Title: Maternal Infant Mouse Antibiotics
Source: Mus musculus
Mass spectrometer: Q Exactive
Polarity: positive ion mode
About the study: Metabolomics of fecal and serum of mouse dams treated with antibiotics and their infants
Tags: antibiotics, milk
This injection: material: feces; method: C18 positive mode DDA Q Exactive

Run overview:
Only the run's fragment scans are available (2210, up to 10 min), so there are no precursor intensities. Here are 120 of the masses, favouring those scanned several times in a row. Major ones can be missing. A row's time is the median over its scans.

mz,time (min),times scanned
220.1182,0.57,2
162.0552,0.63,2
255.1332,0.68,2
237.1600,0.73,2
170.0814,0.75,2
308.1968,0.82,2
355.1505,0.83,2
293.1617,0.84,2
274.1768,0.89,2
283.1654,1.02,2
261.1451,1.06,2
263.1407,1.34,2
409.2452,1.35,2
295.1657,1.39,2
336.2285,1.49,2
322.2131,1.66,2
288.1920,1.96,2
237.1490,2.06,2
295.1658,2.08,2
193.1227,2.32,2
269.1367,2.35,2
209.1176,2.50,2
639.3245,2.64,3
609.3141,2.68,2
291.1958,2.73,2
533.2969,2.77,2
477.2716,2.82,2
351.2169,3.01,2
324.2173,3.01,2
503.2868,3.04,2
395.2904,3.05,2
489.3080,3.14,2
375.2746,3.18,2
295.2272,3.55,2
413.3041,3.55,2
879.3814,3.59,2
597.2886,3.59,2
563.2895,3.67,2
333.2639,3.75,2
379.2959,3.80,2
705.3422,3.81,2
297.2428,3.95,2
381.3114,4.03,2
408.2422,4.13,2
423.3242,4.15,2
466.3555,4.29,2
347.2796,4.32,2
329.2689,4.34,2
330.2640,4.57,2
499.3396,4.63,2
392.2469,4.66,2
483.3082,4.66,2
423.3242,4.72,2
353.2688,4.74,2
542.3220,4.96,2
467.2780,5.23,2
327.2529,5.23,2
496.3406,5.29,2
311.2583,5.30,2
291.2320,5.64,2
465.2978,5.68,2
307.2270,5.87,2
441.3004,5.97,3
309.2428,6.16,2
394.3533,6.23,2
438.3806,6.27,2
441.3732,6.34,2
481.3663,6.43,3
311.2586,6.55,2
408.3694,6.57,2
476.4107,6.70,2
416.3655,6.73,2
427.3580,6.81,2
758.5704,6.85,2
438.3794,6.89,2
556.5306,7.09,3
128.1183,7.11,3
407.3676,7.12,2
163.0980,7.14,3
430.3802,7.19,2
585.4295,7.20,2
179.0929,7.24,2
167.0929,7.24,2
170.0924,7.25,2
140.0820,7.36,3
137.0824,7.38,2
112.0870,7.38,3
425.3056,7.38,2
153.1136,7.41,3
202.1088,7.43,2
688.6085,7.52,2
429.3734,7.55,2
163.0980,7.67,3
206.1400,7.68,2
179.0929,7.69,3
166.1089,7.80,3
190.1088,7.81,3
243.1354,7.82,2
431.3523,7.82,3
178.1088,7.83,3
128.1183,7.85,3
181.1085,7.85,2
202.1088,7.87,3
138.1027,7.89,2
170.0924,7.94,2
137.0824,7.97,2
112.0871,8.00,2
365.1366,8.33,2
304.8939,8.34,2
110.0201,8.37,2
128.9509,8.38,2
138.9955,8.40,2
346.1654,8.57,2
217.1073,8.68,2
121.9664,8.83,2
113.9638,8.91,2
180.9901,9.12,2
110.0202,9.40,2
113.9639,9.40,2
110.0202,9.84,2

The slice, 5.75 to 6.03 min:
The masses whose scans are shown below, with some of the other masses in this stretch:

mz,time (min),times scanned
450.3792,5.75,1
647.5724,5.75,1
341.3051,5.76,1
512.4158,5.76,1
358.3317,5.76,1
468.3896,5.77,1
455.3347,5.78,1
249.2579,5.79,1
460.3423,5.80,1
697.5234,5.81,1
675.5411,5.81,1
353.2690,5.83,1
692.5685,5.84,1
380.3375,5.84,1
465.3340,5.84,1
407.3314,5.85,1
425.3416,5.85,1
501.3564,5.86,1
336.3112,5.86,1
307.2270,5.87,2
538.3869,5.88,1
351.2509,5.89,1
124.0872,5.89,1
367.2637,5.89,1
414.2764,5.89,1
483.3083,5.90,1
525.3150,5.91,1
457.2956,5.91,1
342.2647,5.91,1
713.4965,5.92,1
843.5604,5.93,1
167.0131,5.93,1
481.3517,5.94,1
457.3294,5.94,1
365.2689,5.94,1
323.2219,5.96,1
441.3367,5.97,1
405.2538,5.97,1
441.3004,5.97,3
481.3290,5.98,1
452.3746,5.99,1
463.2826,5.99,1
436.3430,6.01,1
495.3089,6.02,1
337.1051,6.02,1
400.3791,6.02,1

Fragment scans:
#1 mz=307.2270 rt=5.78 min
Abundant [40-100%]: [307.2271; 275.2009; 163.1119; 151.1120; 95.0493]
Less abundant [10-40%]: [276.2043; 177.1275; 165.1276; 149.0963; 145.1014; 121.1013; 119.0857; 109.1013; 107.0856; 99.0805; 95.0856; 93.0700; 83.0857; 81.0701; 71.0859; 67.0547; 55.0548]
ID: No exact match. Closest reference: FA 18:3;O2 ([M+H-H2O]+ 293.2111), shifted by +14.0157 (+CH2). Ion formula C19H31O3+. Reads as one more CH2 (methylated form or homolog). The formula is firmer than the structure.
Assigned peaks:
307.2271 precursor
275.2009 C18H27O2+
177.1275 C12H17O+
165.1276 C11H17O+
163.1119 C11H15O+
151.1120 C10H15O+
149.0963 C10H13O+
145.1014 C11H13+
119.0857 C9H11+
109.1013 C8H13+
107.0856 C8H11+
99.0805 C6H11O+
95.0856 C7H11+
95.0493 C6H7O+
93.0700 C7H9+
83.0857 C6H11+
81.0701 C6H9+
71.0859 C5H11+
67.0547 C5H7+
55.0548 C4H7+

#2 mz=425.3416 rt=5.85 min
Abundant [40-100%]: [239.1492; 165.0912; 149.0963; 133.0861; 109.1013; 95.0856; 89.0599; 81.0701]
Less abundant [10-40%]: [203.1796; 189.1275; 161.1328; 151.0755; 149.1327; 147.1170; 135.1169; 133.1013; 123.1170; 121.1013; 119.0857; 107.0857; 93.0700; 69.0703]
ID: [M+H]+ of C29H44O2; a weak lead is alpha-Tocotrienol, CC(C)=CCCC(C)=CCCC(C)=CCCC1(C)CCc2c(C)c(O)c(C)c(C)c2O1 or something close to it. (p = 0.51).
Structure candidates for C29H44O2 [M+H]+, most likely first:
alpha-Tocotrienol, CC(C)=CCCC(C)=CCCC(C)=CCCC1(C)CCc2c(C)c(O)c(C)c(C)c2O1 (42%)
C=C(CCC=C(C)CCC=C(C)CCC=C(C)C)CCc1c(C)c(O)c(C)c(C)c1O (7%)
none of these (51%)
Assigned peaks:
203.1796 C15H23+
189.1275 C13H17O+
165.0912 C10H13O2+
161.1328 C12H17+
151.0755 C9H11O2+
149.1327 C11H17+
149.0963 C10H13O+
147.1170 C11H15+
135.1169 C10H15+
133.1013 C10H13+
123.1170 C9H15+
119.0857 C9H11+
109.1013 C8H13+
107.0857 C8H11+
95.0856 C7H11+
93.0700 C7H9+
81.0701 C6H9+
69.0703 C5H9+

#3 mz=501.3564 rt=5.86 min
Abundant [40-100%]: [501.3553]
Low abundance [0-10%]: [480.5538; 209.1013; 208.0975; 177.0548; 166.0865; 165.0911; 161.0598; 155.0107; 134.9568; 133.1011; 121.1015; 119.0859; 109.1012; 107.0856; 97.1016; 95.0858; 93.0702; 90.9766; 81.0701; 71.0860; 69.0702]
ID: Ion C29H50NaO5+, likely [M+Na]+ of C29H50O5; structure open. (p = 0.89). Class: Prenol lipids. This ion alone may not settle the call.
Assigned peaks:
501.3553 precursor
177.0548 C10H9O3+
165.0911 C10H13O2+
161.0598 C10H9O2+
133.1011 C10H13+
119.0859 C9H11+
109.1012 C8H13+
107.0856 C8H11+
97.1016 C7H13+
95.0858 C7H11+
93.0702 C7H9+
81.0701 C6H9+
71.0860 C5H11+
69.0702 C5H9+

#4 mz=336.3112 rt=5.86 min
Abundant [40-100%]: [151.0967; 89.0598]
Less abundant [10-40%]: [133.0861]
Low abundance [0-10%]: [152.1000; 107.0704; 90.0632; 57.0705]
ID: Likely Triethylene Glycol Monododecyl Ether, CCCCCCCCCCCCOCCOCCOCCO or a close isomer (C18H38O4, [M+NH4]+). (p = 0.78). Class: Organooxygen compounds.
Assigned peaks:
151.0967 C6H15O4+

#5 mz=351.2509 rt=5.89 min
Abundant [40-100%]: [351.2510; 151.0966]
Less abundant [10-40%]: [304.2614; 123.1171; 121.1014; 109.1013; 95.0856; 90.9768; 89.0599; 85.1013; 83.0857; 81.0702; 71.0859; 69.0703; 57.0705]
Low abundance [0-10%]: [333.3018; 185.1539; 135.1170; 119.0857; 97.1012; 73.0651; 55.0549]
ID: Best ion formula, uncertain: C19H36NaO4+. This scan alone may not settle the call. (p = 0.74).
Assigned peaks:
351.2510 precursor
185.1539 C11H21O2+
151.0966 C6H15O4+
135.1170 C10H15+
123.1171 C9H15+
119.0857 C9H11+
109.1013 C8H13+
97.1012 C7H13+
95.0856 C7H11+
85.1013 C6H13+
83.0857 C6H11+
81.0702 C6H9+
73.0651 C4H9O+
71.0859 C5H11+
69.0703 C5H9+
57.0705 C4H9+
55.0549 C4H7+

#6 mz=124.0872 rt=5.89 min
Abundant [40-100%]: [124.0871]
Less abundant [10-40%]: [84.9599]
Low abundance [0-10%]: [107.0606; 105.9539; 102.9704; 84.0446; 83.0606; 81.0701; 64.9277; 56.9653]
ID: Best ion formula, uncertain: C6H10N3+. The call may need more than this one scan.

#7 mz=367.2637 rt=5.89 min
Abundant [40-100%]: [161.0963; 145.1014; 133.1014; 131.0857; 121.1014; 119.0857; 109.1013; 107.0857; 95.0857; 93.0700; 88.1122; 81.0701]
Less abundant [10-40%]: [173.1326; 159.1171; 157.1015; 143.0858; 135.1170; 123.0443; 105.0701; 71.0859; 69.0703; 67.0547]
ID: Composition C25H35O2+; not identified further. (p = 0.99).
Structure candidates, most likely first:
CC(C=O)=CC=CC=C(C)C=CC=C(C)C=CC1C(C)=CC(O)CC1(C)C as [M+H]+ (19%)
CC(C=O)=CC=CC=C(C)C=CC=C(C)C=CC1(O)C(C)(C)CCCC1(C)O as [M+H-H2O]+ (8%)
none of these (73%)
Assigned peaks:
173.1326 C13H17+
161.0963 C11H13O+
159.1171 C12H15+
157.1015 C12H13+
145.1014 C11H13+
143.0858 C11H11+
135.1170 C10H15+
133.1014 C10H13+
131.0857 C10H11+
123.0443 C7H7O2+
119.0857 C9H11+
109.1013 C8H13+
107.0857 C8H11+
105.0701 C8H9+
95.0857 C7H11+
93.0700 C7H9+
81.0701 C6H9+
71.0859 C5H11+
69.0703 C5H9+
67.0547 C5H7+

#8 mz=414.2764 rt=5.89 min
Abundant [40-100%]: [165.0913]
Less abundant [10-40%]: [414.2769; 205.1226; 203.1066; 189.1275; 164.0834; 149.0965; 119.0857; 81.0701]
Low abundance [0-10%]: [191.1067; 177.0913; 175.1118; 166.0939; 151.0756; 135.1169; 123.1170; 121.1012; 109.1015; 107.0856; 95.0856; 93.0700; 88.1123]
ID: By mass alone: 165.0913 C10H13O2+, 151.0756 C9H11O2+, 149.0965 C10H13O+, 135.1169 C10H15+, 123.1170 C9H15+, 119.0857 C9H11+, 109.1015 C8H13+, 107.0856 C8H11+, 95.0856 C7H11+, 93.0700 C7H9+, 81.0701 C6H9+. Formula candidates: C24H36N3O3+, score 0.13; C22H41NO4P+, score 0.12. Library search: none.

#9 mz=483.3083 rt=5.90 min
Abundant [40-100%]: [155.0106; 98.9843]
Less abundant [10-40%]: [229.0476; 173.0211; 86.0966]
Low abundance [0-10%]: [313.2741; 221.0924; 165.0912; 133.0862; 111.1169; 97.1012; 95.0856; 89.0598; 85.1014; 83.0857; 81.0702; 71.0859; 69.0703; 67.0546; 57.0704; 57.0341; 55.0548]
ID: By mass alone: 97.1012 C7H13+, 95.0856 C7H11+, 89.0598 C4H9O2+, 86.0966 C5H12N+, 83.0857 C6H11+, 71.0859 C5H11+, 57.0704 C4H9+. Possible markers: 86.0966 (leucine or isoleucine immonium). No formula scored well. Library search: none.

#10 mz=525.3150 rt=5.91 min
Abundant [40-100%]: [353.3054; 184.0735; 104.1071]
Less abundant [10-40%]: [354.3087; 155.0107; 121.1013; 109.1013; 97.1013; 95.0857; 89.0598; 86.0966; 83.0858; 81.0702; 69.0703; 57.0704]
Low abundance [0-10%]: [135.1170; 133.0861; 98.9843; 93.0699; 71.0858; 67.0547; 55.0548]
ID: By mass alone: 135.1170 C10H15+, 133.0861 C6H13O3+, 109.1013 C8H13+, 104.1071 C5H14NO+, 97.1013 C7H13+, 95.0857 C7H11+, 93.0699 C7H9+, 89.0598 C4H9O2+, 86.0966 C5H12N+, 83.0858 C6H11+, 81.0702 C6H9+, 71.0858 C5H11+, 69.0703 C5H9+, 67.0547 C5H7+, 57.0704 C4H9+, 55.0548 C4H7+. Possible markers: 104.1071 (choline). No formula scored well. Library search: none.

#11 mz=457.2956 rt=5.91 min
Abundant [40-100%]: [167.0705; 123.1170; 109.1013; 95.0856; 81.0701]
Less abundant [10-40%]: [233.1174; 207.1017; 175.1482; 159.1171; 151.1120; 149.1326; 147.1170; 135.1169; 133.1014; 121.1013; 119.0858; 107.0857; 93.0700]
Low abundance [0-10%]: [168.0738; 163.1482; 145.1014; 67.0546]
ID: Best ion formula, uncertain: C28H41O5+. (p = 0.78).
Assigned peaks:
233.1174 C14H17O3+
207.1017 C12H15O3+
175.1482 C13H19+
167.0705 C9H11O3+
163.1482 C12H19+
159.1171 C12H15+
151.1120 C10H15O+
149.1326 C11H17+
147.1170 C11H15+
145.1014 C11H13+
135.1169 C10H15+
133.1014 C10H13+
123.1170 C9H15+
119.0858 C9H11+
109.1013 C8H13+
107.0857 C8H11+
95.0856 C7H11+
93.0700 C7H9+
81.0701 C6H9+
67.0546 C5H7+

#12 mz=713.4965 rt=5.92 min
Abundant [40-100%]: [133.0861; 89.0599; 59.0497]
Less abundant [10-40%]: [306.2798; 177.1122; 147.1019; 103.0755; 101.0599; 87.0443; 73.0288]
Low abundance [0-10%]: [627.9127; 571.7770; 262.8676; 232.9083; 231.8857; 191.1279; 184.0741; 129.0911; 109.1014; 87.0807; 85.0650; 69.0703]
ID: By mass alone: 147.1019 C7H15O3+, 133.0861 C6H13O3+, 129.0911 C7H13O2+, 109.1014 C8H13+, 103.0755 C5H11O2+, 101.0599 C5H9O2+, 89.0599 C4H9O2+, 87.0807 C5H11O+, 87.0443 C4H7O2+, 85.0650 C5H9O+, 73.0288 C3H5O2+, 69.0703 C5H9+, 59.0497 C3H7O+. Possible markers: 133.0861 (polyethylene glycol unit), 89.0599 (polyethylene glycol unit). Formula candidates: C38H69N2O10+, score 0.09. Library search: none.

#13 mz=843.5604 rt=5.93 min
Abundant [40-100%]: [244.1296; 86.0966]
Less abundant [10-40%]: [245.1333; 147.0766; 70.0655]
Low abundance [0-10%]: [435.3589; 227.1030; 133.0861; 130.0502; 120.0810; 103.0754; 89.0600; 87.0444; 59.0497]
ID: Best ion formula, uncertain: C45H75N6O9+. (p = 0.57).
Assigned peaks:
435.3589 C26H47N2O3+
244.1296 C10H18N3O4+
227.1030 C10H15N2O4+
147.0766 C5H11N2O3+
130.0502 C5H8NO3+
120.0810 C8H10N+
86.0966 C5H12N+
70.0655 C4H8N+
59.0497 C3H7O+

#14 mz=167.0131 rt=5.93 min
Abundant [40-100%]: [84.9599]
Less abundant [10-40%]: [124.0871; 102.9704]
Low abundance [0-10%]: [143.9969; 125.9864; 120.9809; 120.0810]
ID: Likely calcium adduct ion: CaC5H7N2O2+. (p = 0.89)

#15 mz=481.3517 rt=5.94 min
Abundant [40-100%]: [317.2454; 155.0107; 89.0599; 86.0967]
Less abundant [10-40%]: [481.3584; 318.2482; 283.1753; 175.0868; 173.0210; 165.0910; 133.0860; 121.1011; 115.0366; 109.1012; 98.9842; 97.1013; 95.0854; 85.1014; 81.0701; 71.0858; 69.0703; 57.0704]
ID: By mass alone: 133.0860 C6H13O3+, 109.1012 C8H13+, 97.1013 C7H13+, 95.0854 C7H11+, 89.0599 C4H9O2+, 86.0967 C5H12N+, 85.1014 C6H13+, 81.0701 C6H9+, 71.0858 C5H11+, 69.0703 C5H9+, 57.0704 C4H9+. Possible markers: 133.0860 (polyethylene glycol unit), 89.0599 (polyethylene glycol unit), 86.0967 (leucine or isoleucine immonium). No formula scored well. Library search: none.

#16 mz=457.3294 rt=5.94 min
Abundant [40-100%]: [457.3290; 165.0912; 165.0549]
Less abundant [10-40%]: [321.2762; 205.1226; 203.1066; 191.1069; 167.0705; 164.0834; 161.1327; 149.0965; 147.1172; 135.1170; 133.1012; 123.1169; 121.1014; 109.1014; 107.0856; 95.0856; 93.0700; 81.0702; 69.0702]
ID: By mass alone: 161.1327 C12H17+, 149.0965 C10H13O+, 147.1172 C11H15+, 135.1170 C10H15+, 133.1012 C10H13+, 123.1169 C9H15+, 109.1014 C8H13+, 107.0856 C8H11+, 95.0856 C7H11+, 93.0700 C7H9+, 81.0702 C6H9+, 69.0702 C5H9+. Formula candidates: C27H46NaO4+, score 0.14. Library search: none.

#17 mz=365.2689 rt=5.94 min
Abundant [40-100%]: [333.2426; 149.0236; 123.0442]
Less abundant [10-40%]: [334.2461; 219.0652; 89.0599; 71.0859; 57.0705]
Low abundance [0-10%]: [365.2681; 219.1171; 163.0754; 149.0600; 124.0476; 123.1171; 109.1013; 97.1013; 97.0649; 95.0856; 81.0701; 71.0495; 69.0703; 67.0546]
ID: Ion C22H37O4+, likely [M+H]+ of C22H36O4; structure open. (p = 0.99).
Assigned peaks:
365.2681 precursor
333.2426 C21H33O3+
163.0754 C10H11O2+
149.0236 C8H5O3+
123.0442 C7H7O2+
109.1013 C8H13+
95.0856 C7H11+
81.0701 C6H9+
71.0859 C5H11+
71.0495 C4H7O+
69.0703 C5H9+
67.0546 C5H7+
57.0705 C4H9+

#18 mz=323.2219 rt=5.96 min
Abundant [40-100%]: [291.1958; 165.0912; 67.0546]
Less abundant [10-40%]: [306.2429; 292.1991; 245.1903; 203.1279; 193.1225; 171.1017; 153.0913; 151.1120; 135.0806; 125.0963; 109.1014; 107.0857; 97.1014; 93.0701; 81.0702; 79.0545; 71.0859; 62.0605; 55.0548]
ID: Tentatively the lipid FA 18:4;O2 methyl ester (C19H30O4, [M+H]+). (p = 0.51).
Assigned peaks:
291.1958 C18H27O3+
245.1903 C17H25O+
203.1279 C10H19O4+
193.1225 C12H17O2+
171.1017 C9H15O3+
165.0912 C10H13O2+
153.0913 C9H13O2+
151.1120 C10H15O+
135.0806 C9H11O+
125.0963 C8H13O+
109.1014 C8H13+
107.0857 C8H11+
97.1014 C7H13+
93.0701 C7H9+
81.0702 C6H9+
79.0545 C6H7+
71.0859 C5H11+
67.0546 C5H7+
55.0548 C4H7+

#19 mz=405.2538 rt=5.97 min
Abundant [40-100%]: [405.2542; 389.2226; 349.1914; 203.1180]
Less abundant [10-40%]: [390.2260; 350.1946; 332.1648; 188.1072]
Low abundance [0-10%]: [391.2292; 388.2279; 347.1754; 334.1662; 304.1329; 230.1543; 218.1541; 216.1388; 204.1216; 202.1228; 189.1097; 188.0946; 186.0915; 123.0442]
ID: Best ion formula, uncertain: C26H33N2O2+. (p = 0.64).
Structure candidates for C26H32N2O2 [M+H]+, most likely first:
CCOc1ccc2c(c1)C(C)=CC(C)(C)N2c1cc(O)cc2c1NC(C)(C)C=C2C (17%)
none of these (83%)
Assigned peaks:
405.2542 precursor
389.2226 C25H29N2O2+
349.1914 C22H25N2O2+
347.1754 C22H23N2O2+
332.1648 C22H22NO2+
218.1541 C14H20NO+
216.1388 C14H18NO+
203.1180 C12H15N2O+
202.1228 C13H16NO+
188.1072 C12H14NO+

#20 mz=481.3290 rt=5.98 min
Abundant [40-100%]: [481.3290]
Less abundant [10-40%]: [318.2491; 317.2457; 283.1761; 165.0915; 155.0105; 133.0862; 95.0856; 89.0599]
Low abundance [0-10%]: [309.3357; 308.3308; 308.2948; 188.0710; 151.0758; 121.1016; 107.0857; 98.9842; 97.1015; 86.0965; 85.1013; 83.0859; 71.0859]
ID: By mass alone: 165.0915 C10H13O2+, 151.0758 C9H11O2+, 133.0862 C6H13O3+, 107.0857 C8H11+, 97.1015 C7H13+, 95.0856 C7H11+, 89.0599 C4H9O2+, 86.0965 C5H12N+, 85.1013 C6H13+, 83.0859 C6H11+, 71.0859 C5H11+. Possible markers: 133.0862 (polyethylene glycol unit), 89.0599 (polyethylene glycol unit), 86.0965 (leucine or isoleucine immonium). No formula scored well. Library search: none.

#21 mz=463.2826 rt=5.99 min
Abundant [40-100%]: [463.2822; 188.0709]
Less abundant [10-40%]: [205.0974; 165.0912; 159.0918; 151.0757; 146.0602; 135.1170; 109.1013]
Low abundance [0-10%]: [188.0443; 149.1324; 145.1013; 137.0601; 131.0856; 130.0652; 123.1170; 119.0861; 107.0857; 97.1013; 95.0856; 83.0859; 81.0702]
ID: Composition C28H40NaO4+; not identified further. This ion alone may not settle the call. Some main peaks are unassigned, so the spectrum may be mixed.

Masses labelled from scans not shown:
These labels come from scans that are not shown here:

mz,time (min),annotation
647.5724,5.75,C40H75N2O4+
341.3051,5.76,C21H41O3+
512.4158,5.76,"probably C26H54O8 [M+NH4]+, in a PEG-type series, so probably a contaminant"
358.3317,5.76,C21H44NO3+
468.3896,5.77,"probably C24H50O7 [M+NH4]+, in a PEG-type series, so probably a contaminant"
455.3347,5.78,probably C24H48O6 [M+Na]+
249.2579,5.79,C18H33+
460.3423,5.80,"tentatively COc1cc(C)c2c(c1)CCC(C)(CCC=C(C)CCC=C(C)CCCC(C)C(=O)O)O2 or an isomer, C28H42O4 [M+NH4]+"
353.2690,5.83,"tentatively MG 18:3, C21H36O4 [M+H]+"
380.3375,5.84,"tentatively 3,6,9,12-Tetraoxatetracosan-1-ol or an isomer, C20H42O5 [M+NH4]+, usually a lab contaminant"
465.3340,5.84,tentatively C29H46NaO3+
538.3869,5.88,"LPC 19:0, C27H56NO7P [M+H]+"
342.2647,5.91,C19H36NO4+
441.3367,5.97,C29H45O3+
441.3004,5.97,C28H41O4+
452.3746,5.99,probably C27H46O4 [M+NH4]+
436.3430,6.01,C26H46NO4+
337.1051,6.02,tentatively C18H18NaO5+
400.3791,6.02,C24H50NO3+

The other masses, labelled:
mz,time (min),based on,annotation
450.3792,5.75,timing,probably [M+NH4]+ of the molecule that gives 455.3347 (C24H48O6)
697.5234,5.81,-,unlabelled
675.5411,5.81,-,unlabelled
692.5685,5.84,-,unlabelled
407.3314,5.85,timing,probably [M+H-H2O]+ of the molecule that gives 425.3416 (tentatively alpha-Tocotrienol or an isomer)
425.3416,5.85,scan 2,"tentatively alpha-Tocotrienol or an isomer, C29H44O2 [M+H]+"
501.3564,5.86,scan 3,probably C29H50O5 [M+Na]+
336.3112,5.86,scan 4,"likely Triethylene Glycol Monododecyl Ether or an isomer, C18H38O4 [M+NH4]+, usually a lab contaminant"
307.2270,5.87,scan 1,C19H31O3+
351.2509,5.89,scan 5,tentatively C19H36NaO4+
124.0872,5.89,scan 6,tentatively C6H10N3+
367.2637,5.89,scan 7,C25H35O2+
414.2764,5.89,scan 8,unlabelled
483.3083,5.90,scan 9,unlabelled
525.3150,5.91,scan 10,unlabelled
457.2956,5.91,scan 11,tentatively C28H41O5+
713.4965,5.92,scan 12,unlabelled
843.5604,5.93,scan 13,tentatively C45H75N6O9+
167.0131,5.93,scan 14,probably a calcium adduct ion
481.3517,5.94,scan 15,unlabelled
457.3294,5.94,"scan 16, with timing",probably [M+Na]+ of the molecule that gives 452.3746 (C27H46O4)
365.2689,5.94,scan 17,probably C22H36O4 [M+H]+
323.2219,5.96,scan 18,"tentatively FA 18:4;O2 methyl ester, C19H30O4 [M+H]+"
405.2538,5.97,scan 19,tentatively C26H33N2O2+
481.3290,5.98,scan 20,unlabelled
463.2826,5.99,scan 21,probably C28H40NaO4+ (the spectrum may be mixed)
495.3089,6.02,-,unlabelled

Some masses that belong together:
- At 5.78 min, 2 masses probably come from one molecule, C24H48O6: 455.3347 [M+Na]+ and 450.3792 [M+NH4]+.
- At 5.85 min, 2 masses probably come from one molecule, tentatively alpha-Tocotrienol or an isomer (C29H44O2): 425.3416 [M+H]+ and 407.3314 [M+H-H2O]+.
- At 5.99 min, 2 masses probably come from one molecule, C27H46O4: 452.3746 [M+NH4]+ and 457.3294 [M+Na]+.